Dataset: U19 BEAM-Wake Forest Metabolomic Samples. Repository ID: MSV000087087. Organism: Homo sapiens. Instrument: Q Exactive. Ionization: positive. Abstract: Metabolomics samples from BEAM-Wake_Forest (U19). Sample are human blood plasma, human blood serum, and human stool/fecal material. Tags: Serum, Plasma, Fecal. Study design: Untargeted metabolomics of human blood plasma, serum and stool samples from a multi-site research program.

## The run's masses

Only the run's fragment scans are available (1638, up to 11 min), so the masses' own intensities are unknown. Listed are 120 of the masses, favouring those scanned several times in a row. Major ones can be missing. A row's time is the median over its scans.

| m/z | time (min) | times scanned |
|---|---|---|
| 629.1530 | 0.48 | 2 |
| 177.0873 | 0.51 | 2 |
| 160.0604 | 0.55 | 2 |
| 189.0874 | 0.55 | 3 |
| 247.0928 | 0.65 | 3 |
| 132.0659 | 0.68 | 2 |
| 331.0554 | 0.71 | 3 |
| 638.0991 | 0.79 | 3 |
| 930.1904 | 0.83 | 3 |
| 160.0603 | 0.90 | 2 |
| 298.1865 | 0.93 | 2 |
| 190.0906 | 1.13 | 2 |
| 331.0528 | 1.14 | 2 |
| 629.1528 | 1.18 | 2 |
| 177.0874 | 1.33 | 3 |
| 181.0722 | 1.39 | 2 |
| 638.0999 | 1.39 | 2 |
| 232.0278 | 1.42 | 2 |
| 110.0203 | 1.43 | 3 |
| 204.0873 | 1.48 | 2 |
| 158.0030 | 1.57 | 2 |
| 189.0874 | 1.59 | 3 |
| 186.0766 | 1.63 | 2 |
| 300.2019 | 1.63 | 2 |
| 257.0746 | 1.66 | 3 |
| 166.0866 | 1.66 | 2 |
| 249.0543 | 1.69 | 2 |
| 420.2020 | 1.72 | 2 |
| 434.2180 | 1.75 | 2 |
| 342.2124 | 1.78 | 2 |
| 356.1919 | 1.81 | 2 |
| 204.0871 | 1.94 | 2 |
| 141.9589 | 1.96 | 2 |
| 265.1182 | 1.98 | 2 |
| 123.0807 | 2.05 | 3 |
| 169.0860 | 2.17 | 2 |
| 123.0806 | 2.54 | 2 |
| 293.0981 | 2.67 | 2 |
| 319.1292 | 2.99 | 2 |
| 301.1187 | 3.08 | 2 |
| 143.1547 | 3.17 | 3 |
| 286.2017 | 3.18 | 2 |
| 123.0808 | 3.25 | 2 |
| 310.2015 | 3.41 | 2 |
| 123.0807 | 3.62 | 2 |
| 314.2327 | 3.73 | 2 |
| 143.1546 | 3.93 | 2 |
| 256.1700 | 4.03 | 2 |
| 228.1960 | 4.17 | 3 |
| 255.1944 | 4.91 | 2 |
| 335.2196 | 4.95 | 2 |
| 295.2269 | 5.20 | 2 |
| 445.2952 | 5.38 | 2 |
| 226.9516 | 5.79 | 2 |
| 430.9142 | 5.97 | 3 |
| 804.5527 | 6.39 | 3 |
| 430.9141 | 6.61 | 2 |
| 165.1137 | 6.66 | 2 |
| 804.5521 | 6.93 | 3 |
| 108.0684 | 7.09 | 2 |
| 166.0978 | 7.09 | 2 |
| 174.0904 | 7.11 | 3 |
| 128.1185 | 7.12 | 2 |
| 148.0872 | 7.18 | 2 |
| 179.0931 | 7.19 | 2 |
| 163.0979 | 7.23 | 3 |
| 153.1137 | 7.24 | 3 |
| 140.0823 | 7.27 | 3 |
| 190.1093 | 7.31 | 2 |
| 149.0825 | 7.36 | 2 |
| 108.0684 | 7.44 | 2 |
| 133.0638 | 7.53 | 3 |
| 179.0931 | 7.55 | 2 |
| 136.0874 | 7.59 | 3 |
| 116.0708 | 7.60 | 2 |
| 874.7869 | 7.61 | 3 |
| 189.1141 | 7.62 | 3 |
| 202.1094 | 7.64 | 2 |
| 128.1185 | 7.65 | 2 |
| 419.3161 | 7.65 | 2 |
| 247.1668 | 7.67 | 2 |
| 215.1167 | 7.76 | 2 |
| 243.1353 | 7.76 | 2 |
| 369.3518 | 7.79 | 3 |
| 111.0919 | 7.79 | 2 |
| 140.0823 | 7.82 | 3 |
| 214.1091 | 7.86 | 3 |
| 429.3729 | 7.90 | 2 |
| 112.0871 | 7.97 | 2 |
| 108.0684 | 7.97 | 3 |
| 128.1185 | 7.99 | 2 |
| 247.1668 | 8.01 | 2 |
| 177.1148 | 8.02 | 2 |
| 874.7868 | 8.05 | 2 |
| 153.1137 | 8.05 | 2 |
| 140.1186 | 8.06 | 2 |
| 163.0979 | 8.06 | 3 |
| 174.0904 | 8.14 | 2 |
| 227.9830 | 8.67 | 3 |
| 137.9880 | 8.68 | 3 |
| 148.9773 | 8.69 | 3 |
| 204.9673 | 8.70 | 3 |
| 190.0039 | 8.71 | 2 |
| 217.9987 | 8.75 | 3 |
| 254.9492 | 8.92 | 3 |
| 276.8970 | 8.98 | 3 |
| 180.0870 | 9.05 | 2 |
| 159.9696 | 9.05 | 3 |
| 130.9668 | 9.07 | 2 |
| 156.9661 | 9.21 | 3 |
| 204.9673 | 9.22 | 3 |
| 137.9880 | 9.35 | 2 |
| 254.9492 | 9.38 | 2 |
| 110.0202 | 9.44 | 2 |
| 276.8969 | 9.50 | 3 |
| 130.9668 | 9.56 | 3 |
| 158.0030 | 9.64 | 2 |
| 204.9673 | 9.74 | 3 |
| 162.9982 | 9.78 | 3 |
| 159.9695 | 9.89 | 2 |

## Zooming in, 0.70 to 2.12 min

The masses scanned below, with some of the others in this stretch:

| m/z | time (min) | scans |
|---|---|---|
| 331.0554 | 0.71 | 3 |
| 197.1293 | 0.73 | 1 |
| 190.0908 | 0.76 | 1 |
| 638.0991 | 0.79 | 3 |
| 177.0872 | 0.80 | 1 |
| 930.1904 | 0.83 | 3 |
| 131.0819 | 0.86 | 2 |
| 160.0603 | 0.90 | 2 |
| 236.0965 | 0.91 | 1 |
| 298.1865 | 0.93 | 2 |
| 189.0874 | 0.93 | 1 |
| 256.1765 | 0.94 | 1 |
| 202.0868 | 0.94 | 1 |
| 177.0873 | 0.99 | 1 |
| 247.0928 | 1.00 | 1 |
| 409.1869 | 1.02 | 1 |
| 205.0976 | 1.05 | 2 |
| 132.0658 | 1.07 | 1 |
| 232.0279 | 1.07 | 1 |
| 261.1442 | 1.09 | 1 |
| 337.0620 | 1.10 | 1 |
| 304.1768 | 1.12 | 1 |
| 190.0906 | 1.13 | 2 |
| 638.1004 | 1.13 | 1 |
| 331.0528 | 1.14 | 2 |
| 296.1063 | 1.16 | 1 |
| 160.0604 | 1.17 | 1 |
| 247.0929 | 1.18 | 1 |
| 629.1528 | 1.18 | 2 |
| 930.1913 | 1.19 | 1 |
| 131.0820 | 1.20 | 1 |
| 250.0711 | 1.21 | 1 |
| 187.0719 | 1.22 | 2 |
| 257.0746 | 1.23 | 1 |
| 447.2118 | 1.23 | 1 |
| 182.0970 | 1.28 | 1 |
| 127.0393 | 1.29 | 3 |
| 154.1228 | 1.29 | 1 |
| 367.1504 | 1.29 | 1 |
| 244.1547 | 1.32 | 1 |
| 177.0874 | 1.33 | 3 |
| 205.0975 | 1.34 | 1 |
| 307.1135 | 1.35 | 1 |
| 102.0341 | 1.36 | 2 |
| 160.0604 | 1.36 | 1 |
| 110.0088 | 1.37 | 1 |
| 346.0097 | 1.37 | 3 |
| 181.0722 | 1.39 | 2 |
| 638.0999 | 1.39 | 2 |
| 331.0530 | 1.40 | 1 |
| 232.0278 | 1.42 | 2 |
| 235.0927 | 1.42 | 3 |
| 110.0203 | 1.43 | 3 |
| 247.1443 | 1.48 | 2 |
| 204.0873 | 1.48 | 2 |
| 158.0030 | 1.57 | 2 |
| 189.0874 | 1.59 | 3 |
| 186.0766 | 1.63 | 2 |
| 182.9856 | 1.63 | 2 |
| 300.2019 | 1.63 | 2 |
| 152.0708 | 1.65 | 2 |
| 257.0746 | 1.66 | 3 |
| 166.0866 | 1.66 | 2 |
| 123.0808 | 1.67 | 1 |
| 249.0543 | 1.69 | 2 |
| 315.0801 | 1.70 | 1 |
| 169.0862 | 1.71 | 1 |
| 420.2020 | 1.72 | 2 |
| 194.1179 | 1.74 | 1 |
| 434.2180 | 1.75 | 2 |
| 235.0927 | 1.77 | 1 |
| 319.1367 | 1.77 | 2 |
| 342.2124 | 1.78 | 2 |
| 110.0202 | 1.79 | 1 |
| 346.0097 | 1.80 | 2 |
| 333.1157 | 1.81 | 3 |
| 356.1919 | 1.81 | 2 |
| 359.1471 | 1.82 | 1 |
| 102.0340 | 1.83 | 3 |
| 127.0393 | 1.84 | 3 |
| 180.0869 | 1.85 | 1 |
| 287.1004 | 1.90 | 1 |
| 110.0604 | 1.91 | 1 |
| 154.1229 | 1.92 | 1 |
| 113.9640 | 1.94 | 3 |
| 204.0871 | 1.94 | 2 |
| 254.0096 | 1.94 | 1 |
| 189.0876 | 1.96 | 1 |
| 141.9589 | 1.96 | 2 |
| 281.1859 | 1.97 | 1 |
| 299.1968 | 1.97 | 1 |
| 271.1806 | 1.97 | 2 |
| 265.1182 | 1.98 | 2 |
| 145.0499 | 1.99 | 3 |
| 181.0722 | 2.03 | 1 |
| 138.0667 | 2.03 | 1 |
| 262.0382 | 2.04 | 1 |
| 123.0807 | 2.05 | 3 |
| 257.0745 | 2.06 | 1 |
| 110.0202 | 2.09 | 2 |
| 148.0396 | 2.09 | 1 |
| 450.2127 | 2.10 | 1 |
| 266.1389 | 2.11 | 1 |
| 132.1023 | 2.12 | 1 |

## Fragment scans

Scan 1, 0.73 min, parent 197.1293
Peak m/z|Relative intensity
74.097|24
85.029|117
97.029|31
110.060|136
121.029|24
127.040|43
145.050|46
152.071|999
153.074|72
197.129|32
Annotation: The ion is C10H17N2O2+.
Ranked candidates for C10H13NO2 [M+NH4]+:
- phenacetin, CCOc1ccc(NC(C)=O)cc1, p=0.20
- something else, p=0.80
Annotated peaks:
- m/z 197.129 C10H17N2O2+ precursor
- m/z 152.071 C8H10NO2+ (C2H7N lost)
- m/z 110.060 C6H8NO+ (C4H9NO lost)
- m/z 85.029 C4H5O2+ (C6H12N2 lost)

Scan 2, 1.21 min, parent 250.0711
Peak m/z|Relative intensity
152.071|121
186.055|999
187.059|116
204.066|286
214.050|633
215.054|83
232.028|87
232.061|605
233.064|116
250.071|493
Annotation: C12H12NO5+; most likely C12H11NO5 as [M+H]+. No structure assigned.
Ranked candidates for C12H11NO5 [M+H]+:
- 2,3-dihydroxy-3-(4-oxo-1H-quinolin-8-yl)propanoic acid, O=C(O)C(O)C(O)c1cccc2c(=O)cc[nH]c12, p=0.28
- something else, p=0.72
Annotated peaks:
- m/z 250.071 C12H12NO5+ precursor
- m/z 232.061 C12H10NO4+ (H2O lost)
- m/z 214.050 C12H8NO3+ (2 H2O lost)
- m/z 204.066 C11H10NO3+ (CH2O2 lost)
- m/z 186.055 C11H8NO2+ (CH2O2 + H2O lost)
- m/z 152.071 C8H10NO2+ (C4H2O3 lost)

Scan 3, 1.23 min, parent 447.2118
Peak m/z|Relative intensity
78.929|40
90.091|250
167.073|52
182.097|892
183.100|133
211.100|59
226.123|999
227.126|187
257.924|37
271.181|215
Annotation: Mass differences fit C6H8O6 to 271.181. Low-mass fragments fit 90.091 C4H12NO+.

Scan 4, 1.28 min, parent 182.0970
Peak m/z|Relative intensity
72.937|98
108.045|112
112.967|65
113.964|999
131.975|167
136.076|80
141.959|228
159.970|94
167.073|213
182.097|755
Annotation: No confident match or formula.

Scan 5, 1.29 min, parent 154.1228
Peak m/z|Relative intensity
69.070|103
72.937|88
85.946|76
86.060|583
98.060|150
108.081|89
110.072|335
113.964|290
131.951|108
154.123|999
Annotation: The ion is C9H16NO+. Another ion of the same compound would help confirm this.
Annotated peaks:
- m/z 154.123 C9H16NO+ precursor
- m/z 108.081 C7H10N+ (C2H6O lost)
- m/z 98.060 C5H8NO+ (C4H8 lost)
- m/z 86.060 C4H8NO+ (C5H8 lost)
- m/z 69.070 C5H9+ (C4H7NO lost)

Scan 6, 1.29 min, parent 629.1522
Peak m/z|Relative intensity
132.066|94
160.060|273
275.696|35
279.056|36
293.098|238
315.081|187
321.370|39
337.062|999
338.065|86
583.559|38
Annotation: Low-mass fragments fit 160.060 C6H10NO4+, 132.066 C5H10NO3+.

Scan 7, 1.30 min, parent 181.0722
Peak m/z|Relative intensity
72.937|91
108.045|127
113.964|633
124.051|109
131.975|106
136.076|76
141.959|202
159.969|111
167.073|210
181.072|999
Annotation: Best ion formula, uncertain: C7H9N4O2+. Much of the strong signal is not assigned to this ion.

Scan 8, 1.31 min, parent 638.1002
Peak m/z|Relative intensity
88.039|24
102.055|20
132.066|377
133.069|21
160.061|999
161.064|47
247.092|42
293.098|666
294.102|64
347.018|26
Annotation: Low-mass fragments fit 160.061 C6H10NO4+, 132.066 C5H10NO3+.

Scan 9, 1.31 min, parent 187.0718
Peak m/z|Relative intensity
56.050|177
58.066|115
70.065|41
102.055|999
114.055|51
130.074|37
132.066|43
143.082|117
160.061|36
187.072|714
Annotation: Best ion formula, uncertain: C7H11N2O4+.
Ranked candidates for C7H11N2O4 [M]+:
- O=C(O)C[N+]1(CC(=O)O)C=NCC1, p=0.11
- something else, p=0.89
Annotated peaks:
- m/z 187.072 C7H11N2O4+ precursor
- m/z 143.082 C6H11N2O2+ (CO2 lost)
- m/z 132.066 C5H10NO3+ (C2HNO lost)
- m/z 114.055 C5H8NO2+ (C2H3NO2 lost)
- m/z 102.055 C4H8NO2+ (C3H3NO2 lost)
- m/z 70.065 C4H8N+ (C3H3NO4 lost)
- m/z 58.066 C3H8N+ (C4H3NO4 lost)
- m/z 56.050 C3H6N+ (C4H5NO4 lost)

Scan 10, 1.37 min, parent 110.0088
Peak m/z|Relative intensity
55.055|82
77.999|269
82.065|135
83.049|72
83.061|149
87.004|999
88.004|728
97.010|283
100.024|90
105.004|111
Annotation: Likely magnesium adduct ion: MgC3H4NO2+.

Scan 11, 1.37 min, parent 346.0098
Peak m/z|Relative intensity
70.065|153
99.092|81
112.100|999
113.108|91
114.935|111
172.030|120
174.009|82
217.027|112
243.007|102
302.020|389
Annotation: Mass differences fit CO2 to 302.020. Low-mass fragments fit 113.108 C6H13N2+, 99.092 C5H11N2+, 70.065 C4H8N+. Commonly read as 70.065 (proline immonium), though other structures fit.

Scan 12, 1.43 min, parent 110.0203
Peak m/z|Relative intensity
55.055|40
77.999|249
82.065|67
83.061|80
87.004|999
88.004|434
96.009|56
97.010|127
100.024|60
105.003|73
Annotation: Reads as inorganic or metal-containing ion.

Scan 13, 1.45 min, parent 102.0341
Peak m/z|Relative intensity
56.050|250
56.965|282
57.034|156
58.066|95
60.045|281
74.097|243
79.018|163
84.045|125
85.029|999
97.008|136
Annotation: Unassigned.

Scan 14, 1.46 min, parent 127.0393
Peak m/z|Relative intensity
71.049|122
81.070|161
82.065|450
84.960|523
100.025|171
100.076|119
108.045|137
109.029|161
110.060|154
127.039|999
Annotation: Best ion formula, uncertain: C6H7O3+. This scan alone may not settle the call. Much of the strong signal is not assigned to this ion.

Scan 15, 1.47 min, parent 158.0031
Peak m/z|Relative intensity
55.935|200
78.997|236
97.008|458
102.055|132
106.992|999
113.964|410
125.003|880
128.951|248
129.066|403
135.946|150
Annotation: Likely iron adduct ion: FeC5H10O2+. This scan alone may not settle the call.

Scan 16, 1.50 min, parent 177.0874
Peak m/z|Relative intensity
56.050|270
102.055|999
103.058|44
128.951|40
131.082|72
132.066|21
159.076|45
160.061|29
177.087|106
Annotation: [M+H]+ of C6H12N2O4, probably Ethylenediaminediacetic acid, O=C(O)CNCCNCC(=O)O. Class: Carboxylic acids and derivatives.
Ranked candidates for C6H12N2O4 [M+H]+:
- Ethylenediaminediacetic acid, O=C(O)CNCCNCC(=O)O, p=0.72
- 2-[2-aminoethyl(carboxymethyl)amino]acetic acid, NCCN(CC(=O)O)CC(=O)O, p=0.11
- something else, p=0.17
Annotated peaks:
- m/z 177.087 C6H13N2O4+ precursor
- m/z 159.076 C6H11N2O3+ (H2O lost)
- m/z 131.082 C5H11N2O2+ (CH2O2 lost)
- m/z 102.055 C4H8NO2+ (*CCNCC(=O)O)
- m/z 56.050 C3H6N+ (C3H7NO4 lost)

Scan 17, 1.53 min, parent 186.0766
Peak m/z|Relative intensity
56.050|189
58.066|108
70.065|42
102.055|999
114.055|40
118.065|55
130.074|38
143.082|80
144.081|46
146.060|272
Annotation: Best ion formula, uncertain: C8H12NO4+.
Annotated peaks:
- m/z 102.055 C4H8NO2+ (C4H4O2 lost)
- m/z 70.065 C4H8N+ (C4H4O4 lost)
- m/z 58.066 C3H8N+ (C5H4O4 lost)
- m/z 56.050 C3H6N+ (C5H6O4 lost)

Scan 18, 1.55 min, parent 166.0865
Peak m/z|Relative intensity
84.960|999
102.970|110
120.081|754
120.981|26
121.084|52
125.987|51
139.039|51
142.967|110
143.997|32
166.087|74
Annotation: [M+H]+ of C9H11NO2, probably Phenylalanine, NC(Cc1ccccc1)C(=O)O. Much of the strong signal is not assigned to this ion.

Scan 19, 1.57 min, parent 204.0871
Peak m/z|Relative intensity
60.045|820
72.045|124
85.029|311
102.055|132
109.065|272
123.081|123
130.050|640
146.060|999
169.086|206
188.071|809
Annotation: Best ion formula, uncertain: C8H14NO5+. This scan alone may not settle the call.
Ranked candidates:
- CC1=NC2C(O1)OC(CO)C(O)C2O as [M+H]+, p=0.05
- N-Acetyl-glucopyranosylamine, CC(=O)NC1OC(CO)C(O)C(O)C1O as [M+H-H2O]+, p=0.05
- N-acetylglucosamine, CC(=O)NC1C(O)OC(CO)C(O)C1O as [M+H-H2O]+, p=0.03
- something else, p=0.87
Annotated peaks:
- m/z 130.050 C5H8NO3+ (C3H6O2 lost)
- m/z 109.065 C7H9O+ (CH5NO4 lost)
- m/z 102.055 C4H8NO2+ (C4H6O3 lost)
- m/z 85.029 C4H5O2+ (C4H9NO3 lost)
- m/z 72.045 C3H6NO+ (C5H8O4 lost)
- m/z 60.045 C2H6NO+ (C6H8O4 lost)

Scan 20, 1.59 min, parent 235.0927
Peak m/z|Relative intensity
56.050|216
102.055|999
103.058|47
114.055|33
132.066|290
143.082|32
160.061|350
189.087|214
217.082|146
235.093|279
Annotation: [M+H]+ of C8H14N2O6, probably Ethylenediaminetriacetic acid, O=C(O)CNCCN(CC(=O)O)CC(=O)O. Class: Carboxylic acids and derivatives.
Ranked candidates for C8H14N2O6 [M+H]+:
- Ethylenediaminetriacetic acid, O=C(O)CNCCN(CC(=O)O)CC(=O)O, p=0.71
- something else, p=0.29
Annotated peaks:
- m/z 235.093 C8H15N2O6+ precursor
- m/z 217.082 C8H13N2O5+ (H2O lost)
- m/z 189.087 C7H13N2O4+ (CH2O2 lost)
- m/z 160.061 C6H10NO4+ (*CCN(CC(=O)O)CC(=O)O)
- m/z 132.066 C5H10NO3+ (C3H5NO3 lost)
- m/z 102.055 C4H8NO2+ (*CCNCC(=O)O)
- m/z 56.050 C3H6N+ (C5H9NO6 lost)

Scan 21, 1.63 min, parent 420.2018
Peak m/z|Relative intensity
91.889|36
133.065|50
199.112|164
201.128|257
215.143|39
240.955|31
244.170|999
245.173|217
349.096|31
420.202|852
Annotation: Tentatively O=C(O)C1OC(Oc2ccc3c(c2)C24CCCCC2C(C3)NCC4)C(O)C(O)C1O or a related isomer (C22H29NO7, [M+H]+). Class: Morphinans.
Annotated peaks:
- m/z 420.202 C22H30NO7+ precursor
- m/z 244.170 C16H22NO+ (C6H8O6 lost)
- m/z 201.128 C14H17O+
- m/z 199.112 C14H15O+
- m/z 133.065 C9H9O+

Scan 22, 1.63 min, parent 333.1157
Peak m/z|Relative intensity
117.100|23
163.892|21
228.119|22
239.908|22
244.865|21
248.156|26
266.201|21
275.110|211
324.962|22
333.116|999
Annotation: Ranked ion formulas (unconfirmed): C18H21O4S+, score 0.34.

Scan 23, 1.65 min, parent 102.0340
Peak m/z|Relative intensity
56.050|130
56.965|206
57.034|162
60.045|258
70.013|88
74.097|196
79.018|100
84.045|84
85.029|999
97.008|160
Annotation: Not annotated.

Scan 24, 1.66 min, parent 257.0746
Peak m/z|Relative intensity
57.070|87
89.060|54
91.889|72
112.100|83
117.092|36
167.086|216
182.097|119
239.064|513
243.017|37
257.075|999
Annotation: [M+Na]+ of C8H14N2O6; best candidate, uncertain: Ethylenediaminetriacetic acid, O=C(O)CNCCN(CC(=O)O)CC(=O)O. Class: Carboxylic acids and derivatives. Another ion of the same compound would help confirm this.
Annotated peaks:
- m/z 257.075 C8H14N2NaO6+ precursor
- m/z 239.064 C8H12N2NaO5+ (H2O lost)
- m/z 117.092 C6H13O2+ (C2HN2NaO4 lost)
- m/z 89.060 C4H9O2+ (C4H5N2NaO4 lost)
- m/z 57.070 C4H9+

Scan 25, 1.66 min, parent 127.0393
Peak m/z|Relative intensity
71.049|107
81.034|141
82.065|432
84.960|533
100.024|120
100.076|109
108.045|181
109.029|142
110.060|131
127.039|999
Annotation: Best ion formula, uncertain: C6H7O3+. This scan alone may not settle the call.

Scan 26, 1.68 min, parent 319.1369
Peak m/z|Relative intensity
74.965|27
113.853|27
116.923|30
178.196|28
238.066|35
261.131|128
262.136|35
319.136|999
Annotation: Best ion formula, uncertain: C12H24NaO8+. This scan alone may not settle the call.

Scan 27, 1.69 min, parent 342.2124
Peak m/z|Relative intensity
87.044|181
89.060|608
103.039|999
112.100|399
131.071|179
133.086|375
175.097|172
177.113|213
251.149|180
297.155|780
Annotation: Tentatively CCOC(=O)COCCOCCOCCOCCOCCO or a related isomer (C14H28O8, [M+NH4]+).
Ranked candidates for C14H28O8 [M+NH4]+:
- CCOC(=O)COCCOCCOCCOCCOCCO, p=0.42
- something else, p=0.58
Annotated peaks:
- m/z 297.155 C12H25O8+ (C2H7N lost)
- m/z 251.149 C11H23O6+ (C3H9NO2 lost)
- m/z 177.113 C8H17O4+ (C6H15NO4 lost)
- m/z 175.097 C8H15O4+
- m/z 133.086 C6H13O3+
- m/z 131.071 C6H11O3+
- m/z 103.039 C4H7O3+
- m/z 89.060 C4H9O2+
- m/z 87.044 C4H7O2+

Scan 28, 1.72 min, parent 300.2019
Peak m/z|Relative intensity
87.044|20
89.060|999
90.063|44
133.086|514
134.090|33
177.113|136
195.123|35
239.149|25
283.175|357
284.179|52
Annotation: [M+NH4]+ of C12H26O7, probably Hexaethylene glycol, OCCOCCOCCOCCOCCOCCO. Class: Organooxygen compounds.
Ranked candidates for C12H26O7 [M+NH4]+:
- Hexaethylene glycol, OCCOCCOCCOCCOCCOCCO, p=0.71
- something else, p=0.29
Annotated peaks:
- m/z 283.175 C12H27O7+ (NH3 lost)
- m/z 133.086 C6H13O3+ (*CCOCCOCCO)
- m/z 89.060 C4H9O2+ (*CCOCCO)

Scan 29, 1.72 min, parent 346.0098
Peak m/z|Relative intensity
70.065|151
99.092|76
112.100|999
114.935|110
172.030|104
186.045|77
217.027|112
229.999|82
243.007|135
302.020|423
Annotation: Mass differences fit CO2 to 302.020. Low-mass fragments fit 99.092 C5H11N2+, 70.065 C4H8N+. Commonly read as 70.065 (proline immonium), though other structures fit.

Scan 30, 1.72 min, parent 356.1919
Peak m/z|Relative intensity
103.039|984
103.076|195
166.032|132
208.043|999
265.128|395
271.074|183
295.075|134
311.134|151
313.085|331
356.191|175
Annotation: Mass differences fit C2H7N to 311.134, C3H9NO2 to 265.128. Low-mass fragments fit 103.076 C5H11O2+, 103.039 C4H7O3+.

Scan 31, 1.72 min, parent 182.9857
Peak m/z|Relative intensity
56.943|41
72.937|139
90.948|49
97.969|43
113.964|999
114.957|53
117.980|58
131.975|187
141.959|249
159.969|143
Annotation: Reads as inorganic or metal-containing ion.

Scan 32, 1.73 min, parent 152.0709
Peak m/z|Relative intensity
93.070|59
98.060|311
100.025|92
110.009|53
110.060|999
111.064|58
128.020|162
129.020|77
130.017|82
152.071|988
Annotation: The ion is C8H10NO2+. Class: Phenols. May be an in-source fragment.
Annotated peaks:
- m/z 152.071 C8H10NO2+ precursor
- m/z 110.060 C6H8NO+ (C2H2O lost)
- m/z 98.060 C5H8NO+ (C3H2O lost)
- m/z 93.070 C7H9+ (CHNO2 lost)

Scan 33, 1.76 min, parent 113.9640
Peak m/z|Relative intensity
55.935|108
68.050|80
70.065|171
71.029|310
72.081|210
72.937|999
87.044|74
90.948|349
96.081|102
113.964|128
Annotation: Likely iron adduct ion: FeC2H4NO+.

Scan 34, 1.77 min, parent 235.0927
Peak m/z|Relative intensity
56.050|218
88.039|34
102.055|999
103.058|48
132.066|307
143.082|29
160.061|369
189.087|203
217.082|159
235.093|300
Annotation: [M+H]+ of C8H14N2O6, probably Ethylenediaminetriacetic acid, O=C(O)CNCCN(CC(=O)O)CC(=O)O. Class: Carboxylic acids and derivatives.
Ranked candidates for C8H14N2O6 [M+H]+:
- Ethylenediaminetriacetic acid, O=C(O)CNCCN(CC(=O)O)CC(=O)O, p=0.71
- something else, p=0.29
Annotated peaks:
- m/z 235.093 C8H15N2O6+ precursor
- m/z 217.082 C8H13N2O5+ (H2O lost)
- m/z 189.087 C7H13N2O4+ (CH2O2 lost)
- m/z 160.061 C6H10NO4+ (*CCN(CC(=O)O)CC(=O)O)
- m/z 132.066 C5H10NO3+ (C3H5NO3 lost)
- m/z 102.055 C4H8NO2+ (*CCNCC(=O)O)
- m/z 56.050 C3H6N+ (C5H9NO6 lost)

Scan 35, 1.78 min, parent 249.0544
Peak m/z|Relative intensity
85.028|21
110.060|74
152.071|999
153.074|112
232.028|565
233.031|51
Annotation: [M+NH4]+ of C8H9NO5S, probably Paracetamol sulfate, CC(=O)Nc1ccc(OS(=O)(=O)O)cc1. Class: Organic sulfuric acids and derivatives.
Ranked candidates for C8H9NO5S [M+NH4]+:
- Paracetamol sulfate, CC(=O)Nc1ccc(OS(=O)(=O)O)cc1, p=0.85
- something else, p=0.15
Annotated peaks:
- m/z 232.028 C8H10NO5S+ (NH3 lost)
- m/z 152.071 C8H10NO2+ (*Oc1ccc(NC(C)=O)cc1)
- m/z 110.060 C6H8NO+ (C2H5NO4S lost)

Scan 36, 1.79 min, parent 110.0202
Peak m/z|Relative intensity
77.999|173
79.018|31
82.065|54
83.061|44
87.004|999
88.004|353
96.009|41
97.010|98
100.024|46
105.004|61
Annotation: Reads as inorganic or metal-containing ion.

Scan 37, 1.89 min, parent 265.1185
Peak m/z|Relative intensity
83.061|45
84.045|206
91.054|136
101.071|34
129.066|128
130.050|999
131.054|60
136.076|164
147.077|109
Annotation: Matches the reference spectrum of Phenylacetylglutamine. Formula C13H16N2O4, ion [M+H]+, structure O=C(Cc1ccccc1)NC(CCC(N)=O)C(=O)O. Compound class: Organic acids and derivatives > Carboxylic acids and derivatives.
Annotated peaks:
- m/z 147.077 C5H11N2O3+ (*NC(CCC(N)=O)C(=O)O)
- m/z 136.076 C8H10NO+ (*NC(=O)Cc1ccccc1)
- m/z 130.050 C5H8NO3+ (*C(CCC(N)=O)C(=O)O)
- m/z 129.066 C5H9N2O2+ (C8H8O2 lost)
- m/z 101.071 C4H9N2O+ (C9H8O3 lost)
- m/z 91.054 C7H7+ benzyl/tropylium
- m/z 84.045 C4H6NO+ (C9H11NO3 lost)
- m/z 83.061 C4H7N2+ (C9H10O4 lost)

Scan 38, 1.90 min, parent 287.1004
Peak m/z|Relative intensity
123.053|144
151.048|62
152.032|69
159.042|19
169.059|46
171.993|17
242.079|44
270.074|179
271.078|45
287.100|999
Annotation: C13H16N2O4, [M+Na]+: Phenylacetylglutamine or an isomer (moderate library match). NC(=O)CCC(NC(=O)Cc1ccccc1)C(=O)O. Belongs to Organic acids and derivatives > Carboxylic acids and derivatives.
Annotated peaks:
- m/z 287.100 C13H16N2NaO4+ precursor
- m/z 270.074 C13H13NNaO4+ (NH3 lost)
- m/z 169.059 C5H10N2NaO3+ (C8H6O lost)
- m/z 152.032 C5H7NNaO3+ (C8H9NO lost)
- m/z 151.048 C5H8N2NaO2+ (C8H8O2 lost)
- m/z 123.053 C4H8N2NaO+ (C9H8O3 lost)

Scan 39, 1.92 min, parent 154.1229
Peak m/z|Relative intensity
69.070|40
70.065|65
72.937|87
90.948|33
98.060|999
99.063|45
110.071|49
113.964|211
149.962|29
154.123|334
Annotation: The ion is C9H16NO+.
Annotated peaks:
- m/z 154.123 C9H16NO+ precursor
- m/z 98.060 C5H8NO+ (C4H8 lost)
- m/z 70.065 C4H8N+ (C5H8O lost)

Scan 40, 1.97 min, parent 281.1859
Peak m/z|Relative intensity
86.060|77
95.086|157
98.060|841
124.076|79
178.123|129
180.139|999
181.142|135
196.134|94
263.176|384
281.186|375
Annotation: The ion is C15H25N2O3+.
Annotated peaks:
- m/z 281.186 C15H25N2O3+ precursor
- m/z 263.176 C15H23N2O2+ (H2O lost)
- m/z 196.134 C11H18NO2+ (C4H7NO lost)
- m/z 180.139 C11H18NO+ (C4H7NO2 lost)
- m/z 178.123 C11H16NO+ (C4H9NO2 lost)
- m/z 124.076 C7H10NO+ (C8H15NO2 lost)
- m/z 98.060 C5H8NO+ (C10H17NO2 lost)
- m/z 95.086 C7H11+ (C8H14N2O3 lost)
- m/z 86.060 C4H8NO+ (C11H17NO2 lost)

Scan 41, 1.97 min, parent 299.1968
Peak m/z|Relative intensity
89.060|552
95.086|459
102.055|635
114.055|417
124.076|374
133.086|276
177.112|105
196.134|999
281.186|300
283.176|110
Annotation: Best ion formula, uncertain: C15H27N2O4+.
Annotated peaks:
- m/z 281.186 C15H25N2O3+ (H2O lost)
- m/z 196.134 C11H18NO2+ (C4H9NO2 lost)
- m/z 124.076 C7H10NO+ (C8H17NO3 lost)
- m/z 114.055 C5H8NO2+ (C10H19NO2 lost)
- m/z 102.055 C4H8NO2+ (C11H19NO2 lost)
- m/z 95.086 C7H11+

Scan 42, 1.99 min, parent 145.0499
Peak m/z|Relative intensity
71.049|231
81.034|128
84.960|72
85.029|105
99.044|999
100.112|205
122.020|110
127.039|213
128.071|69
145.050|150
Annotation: The ion is C6H9O4+.
Annotated peaks:
- m/z 145.050 C6H9O4+ precursor
- m/z 127.039 C6H7O3+ (H2O lost)
- m/z 99.044 C5H7O2+ (CH2O2 lost)
- m/z 85.029 C4H5O2+ (C2H4O2 lost)
- m/z 81.034 C5H5O+ (CH2O2 + H2O lost)
- m/z 71.049 C4H7O+ (C2H2O3 lost)

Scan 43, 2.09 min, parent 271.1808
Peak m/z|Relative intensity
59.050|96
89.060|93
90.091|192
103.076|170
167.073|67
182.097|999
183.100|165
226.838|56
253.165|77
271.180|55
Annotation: Ranked ion formulas (unconfirmed): C17H23N2O+, score 0.76. Top candidate: [M+H]+ of C17H22N2O. If C17H23N2O+: peaks explained: 182.097 C13H12N+, 90.091 C4H12NO+, 59.050 C3H7O+.

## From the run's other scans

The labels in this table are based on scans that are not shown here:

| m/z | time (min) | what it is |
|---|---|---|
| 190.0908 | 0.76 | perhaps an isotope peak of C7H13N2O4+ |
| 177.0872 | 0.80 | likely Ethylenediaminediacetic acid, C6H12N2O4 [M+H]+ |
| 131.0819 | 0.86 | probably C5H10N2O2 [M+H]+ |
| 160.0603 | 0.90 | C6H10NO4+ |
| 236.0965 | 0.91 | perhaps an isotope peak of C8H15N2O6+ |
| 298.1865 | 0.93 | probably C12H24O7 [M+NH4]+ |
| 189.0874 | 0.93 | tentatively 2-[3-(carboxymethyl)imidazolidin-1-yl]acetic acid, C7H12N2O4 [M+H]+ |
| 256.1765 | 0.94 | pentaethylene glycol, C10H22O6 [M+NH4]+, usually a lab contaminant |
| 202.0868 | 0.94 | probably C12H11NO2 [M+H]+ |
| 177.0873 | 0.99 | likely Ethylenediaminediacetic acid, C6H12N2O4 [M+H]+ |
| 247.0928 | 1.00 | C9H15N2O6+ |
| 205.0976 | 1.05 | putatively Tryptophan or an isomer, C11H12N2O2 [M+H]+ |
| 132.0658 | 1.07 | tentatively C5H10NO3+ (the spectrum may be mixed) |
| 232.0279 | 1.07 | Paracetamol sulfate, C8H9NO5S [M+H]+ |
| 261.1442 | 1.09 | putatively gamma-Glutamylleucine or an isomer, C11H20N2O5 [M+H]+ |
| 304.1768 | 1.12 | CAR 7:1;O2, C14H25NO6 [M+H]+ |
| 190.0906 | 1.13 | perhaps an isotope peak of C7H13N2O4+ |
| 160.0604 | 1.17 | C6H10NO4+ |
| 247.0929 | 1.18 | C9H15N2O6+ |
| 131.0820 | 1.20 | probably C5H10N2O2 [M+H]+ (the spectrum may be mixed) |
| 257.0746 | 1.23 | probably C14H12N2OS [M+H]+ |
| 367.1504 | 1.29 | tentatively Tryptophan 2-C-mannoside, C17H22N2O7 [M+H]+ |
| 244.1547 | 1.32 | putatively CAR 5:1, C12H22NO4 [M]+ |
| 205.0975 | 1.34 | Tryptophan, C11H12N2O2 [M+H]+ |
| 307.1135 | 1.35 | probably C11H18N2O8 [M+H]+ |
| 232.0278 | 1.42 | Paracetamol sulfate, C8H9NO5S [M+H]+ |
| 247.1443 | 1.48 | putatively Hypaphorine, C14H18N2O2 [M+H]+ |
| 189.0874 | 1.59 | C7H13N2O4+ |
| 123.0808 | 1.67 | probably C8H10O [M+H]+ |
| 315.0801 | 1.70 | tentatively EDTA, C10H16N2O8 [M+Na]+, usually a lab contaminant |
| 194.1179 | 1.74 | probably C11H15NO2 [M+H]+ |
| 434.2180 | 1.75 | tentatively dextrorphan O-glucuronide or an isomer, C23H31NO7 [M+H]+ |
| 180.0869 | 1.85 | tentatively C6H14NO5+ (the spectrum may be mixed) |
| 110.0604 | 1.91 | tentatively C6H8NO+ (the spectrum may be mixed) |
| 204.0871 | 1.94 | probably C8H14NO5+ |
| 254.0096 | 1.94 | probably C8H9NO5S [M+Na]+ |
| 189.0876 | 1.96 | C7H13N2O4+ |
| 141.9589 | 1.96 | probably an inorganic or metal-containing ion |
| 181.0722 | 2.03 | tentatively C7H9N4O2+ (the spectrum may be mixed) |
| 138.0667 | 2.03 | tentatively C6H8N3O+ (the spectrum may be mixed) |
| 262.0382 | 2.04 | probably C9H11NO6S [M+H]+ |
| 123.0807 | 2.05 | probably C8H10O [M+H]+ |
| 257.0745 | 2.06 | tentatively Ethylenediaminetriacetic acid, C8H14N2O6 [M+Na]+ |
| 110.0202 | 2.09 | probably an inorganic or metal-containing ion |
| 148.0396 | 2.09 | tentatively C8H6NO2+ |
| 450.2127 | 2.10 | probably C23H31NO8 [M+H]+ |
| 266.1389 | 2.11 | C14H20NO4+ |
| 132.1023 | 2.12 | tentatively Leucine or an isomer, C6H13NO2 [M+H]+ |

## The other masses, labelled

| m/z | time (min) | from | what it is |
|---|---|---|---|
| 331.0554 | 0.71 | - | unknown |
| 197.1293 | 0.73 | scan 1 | C10H17N2O2+ |
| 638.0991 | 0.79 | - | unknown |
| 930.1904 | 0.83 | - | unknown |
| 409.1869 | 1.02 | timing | probably [2M+H]+ of the molecule that gives 205.0976 (putatively Tryptophan or an isomer) |
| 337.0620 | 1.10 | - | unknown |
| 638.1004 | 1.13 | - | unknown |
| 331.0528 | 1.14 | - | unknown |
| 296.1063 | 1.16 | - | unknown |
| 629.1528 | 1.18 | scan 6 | unknown |
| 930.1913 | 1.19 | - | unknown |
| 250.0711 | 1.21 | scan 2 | probably C12H11NO5 [M+H]+ |
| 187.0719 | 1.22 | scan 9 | tentatively C7H11N2O4+ |
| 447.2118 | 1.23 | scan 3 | unknown |
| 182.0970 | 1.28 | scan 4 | unknown |
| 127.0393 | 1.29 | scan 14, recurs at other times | tentatively C6H7O3+ (the spectrum may be mixed) (perhaps background, or a peak's tail) |
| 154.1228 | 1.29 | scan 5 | probably C9H16NO+ |
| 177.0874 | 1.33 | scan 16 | likely Ethylenediaminediacetic acid, C6H12N2O4 [M+H]+ |
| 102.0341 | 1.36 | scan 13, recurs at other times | unknown (perhaps background, or a peak's tail) |
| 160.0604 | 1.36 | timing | probably [M+H-NH3]+ of the molecule that gives 177.0874 (likely Ethylenediaminediacetic acid) |
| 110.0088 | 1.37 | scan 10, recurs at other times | probably a magnesium adduct ion (perhaps background, or a peak's tail) |
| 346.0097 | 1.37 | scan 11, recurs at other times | unknown (perhaps background, or a peak's tail) |
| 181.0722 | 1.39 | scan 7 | tentatively C7H9N4O2+ (the spectrum may be mixed) |
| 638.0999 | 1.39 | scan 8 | unknown |
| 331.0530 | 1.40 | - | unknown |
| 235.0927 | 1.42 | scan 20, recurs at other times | likely Ethylenediaminetriacetic acid, C8H14N2O6 [M+H]+ (perhaps background, or a peak's tail) |
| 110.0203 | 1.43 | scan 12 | probably an inorganic or metal-containing ion |
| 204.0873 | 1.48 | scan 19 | tentatively C8H14NO5+ |
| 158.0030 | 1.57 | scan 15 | probably an iron adduct ion |
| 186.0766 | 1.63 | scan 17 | tentatively C8H12NO4+ |
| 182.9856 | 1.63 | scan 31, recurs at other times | probably an inorganic or metal-containing ion (perhaps background, or a peak's tail) |
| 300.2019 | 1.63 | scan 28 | likely Hexaethylene glycol, C12H26O7 [M+NH4]+, usually a lab contaminant |
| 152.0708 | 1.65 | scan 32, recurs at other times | C8H10NO2+ (perhaps background, or a peak's tail) |
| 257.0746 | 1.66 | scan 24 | tentatively Ethylenediaminetriacetic acid, C8H14N2O6 [M+Na]+ |
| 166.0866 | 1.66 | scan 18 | likely Phenylalanine, C9H11NO2 [M+H]+ (the spectrum may be mixed) |
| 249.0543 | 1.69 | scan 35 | likely Paracetamol sulfate, C8H9NO5S [M+NH4]+ |
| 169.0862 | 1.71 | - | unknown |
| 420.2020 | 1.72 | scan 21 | tentatively O=C(O)C1OC(Oc2ccc3c(c2)C24CCCCC2C(C3)NCC4)C(O)C(O)C1O or an isomer, C22H29NO7 [M+H]+ |
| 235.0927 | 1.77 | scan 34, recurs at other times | likely Ethylenediaminetriacetic acid, C8H14N2O6 [M+H]+ (perhaps background, or a peak's tail) |
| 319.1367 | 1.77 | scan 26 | tentatively C12H24NaO8+ |
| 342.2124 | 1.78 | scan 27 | tentatively CCOC(=O)COCCOCCOCCOCCOCCO or an isomer, C14H28O8 [M+NH4]+, usually a lab contaminant |
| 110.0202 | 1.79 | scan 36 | probably an inorganic or metal-containing ion |
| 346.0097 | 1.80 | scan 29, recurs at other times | unknown (perhaps background, or a peak's tail) |
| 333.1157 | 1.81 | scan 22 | unknown |
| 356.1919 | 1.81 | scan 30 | unknown |
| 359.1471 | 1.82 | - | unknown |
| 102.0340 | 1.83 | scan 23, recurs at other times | unknown (perhaps background, or a peak's tail) |
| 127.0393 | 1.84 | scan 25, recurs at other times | tentatively C6H7O3+ (perhaps background, or a peak's tail) |
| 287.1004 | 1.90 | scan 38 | tentatively Phenylacetylglutamine or an isomer, C13H16N2O4 [M+Na]+ |
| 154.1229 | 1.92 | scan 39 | C9H16NO+ |
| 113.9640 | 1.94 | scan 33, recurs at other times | probably an iron adduct ion (perhaps background, or a peak's tail) |
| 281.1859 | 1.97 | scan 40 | C15H25N2O3+ |
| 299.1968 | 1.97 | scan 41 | tentatively C15H27N2O4+ |
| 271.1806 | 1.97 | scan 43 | unknown |
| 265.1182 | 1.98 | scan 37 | putatively Phenylacetylglutamine, C13H16N2O4 [M+H]+ |
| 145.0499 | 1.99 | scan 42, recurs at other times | C6H9O4+ (perhaps background, or a peak's tail) |

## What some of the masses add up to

- At 1.05 min, 2 masses probably come from one molecule, putatively Tryptophan or an isomer (C11H12N2O2): 205.0976 [M+H]+ and 409.1869 [2M+H]+.
- At 1.33 min, 2 masses probably come from one molecule, likely Ethylenediaminediacetic acid (C6H12N2O4): 177.0874 [M+H]+ and 160.0604 [M+H-NH3]+.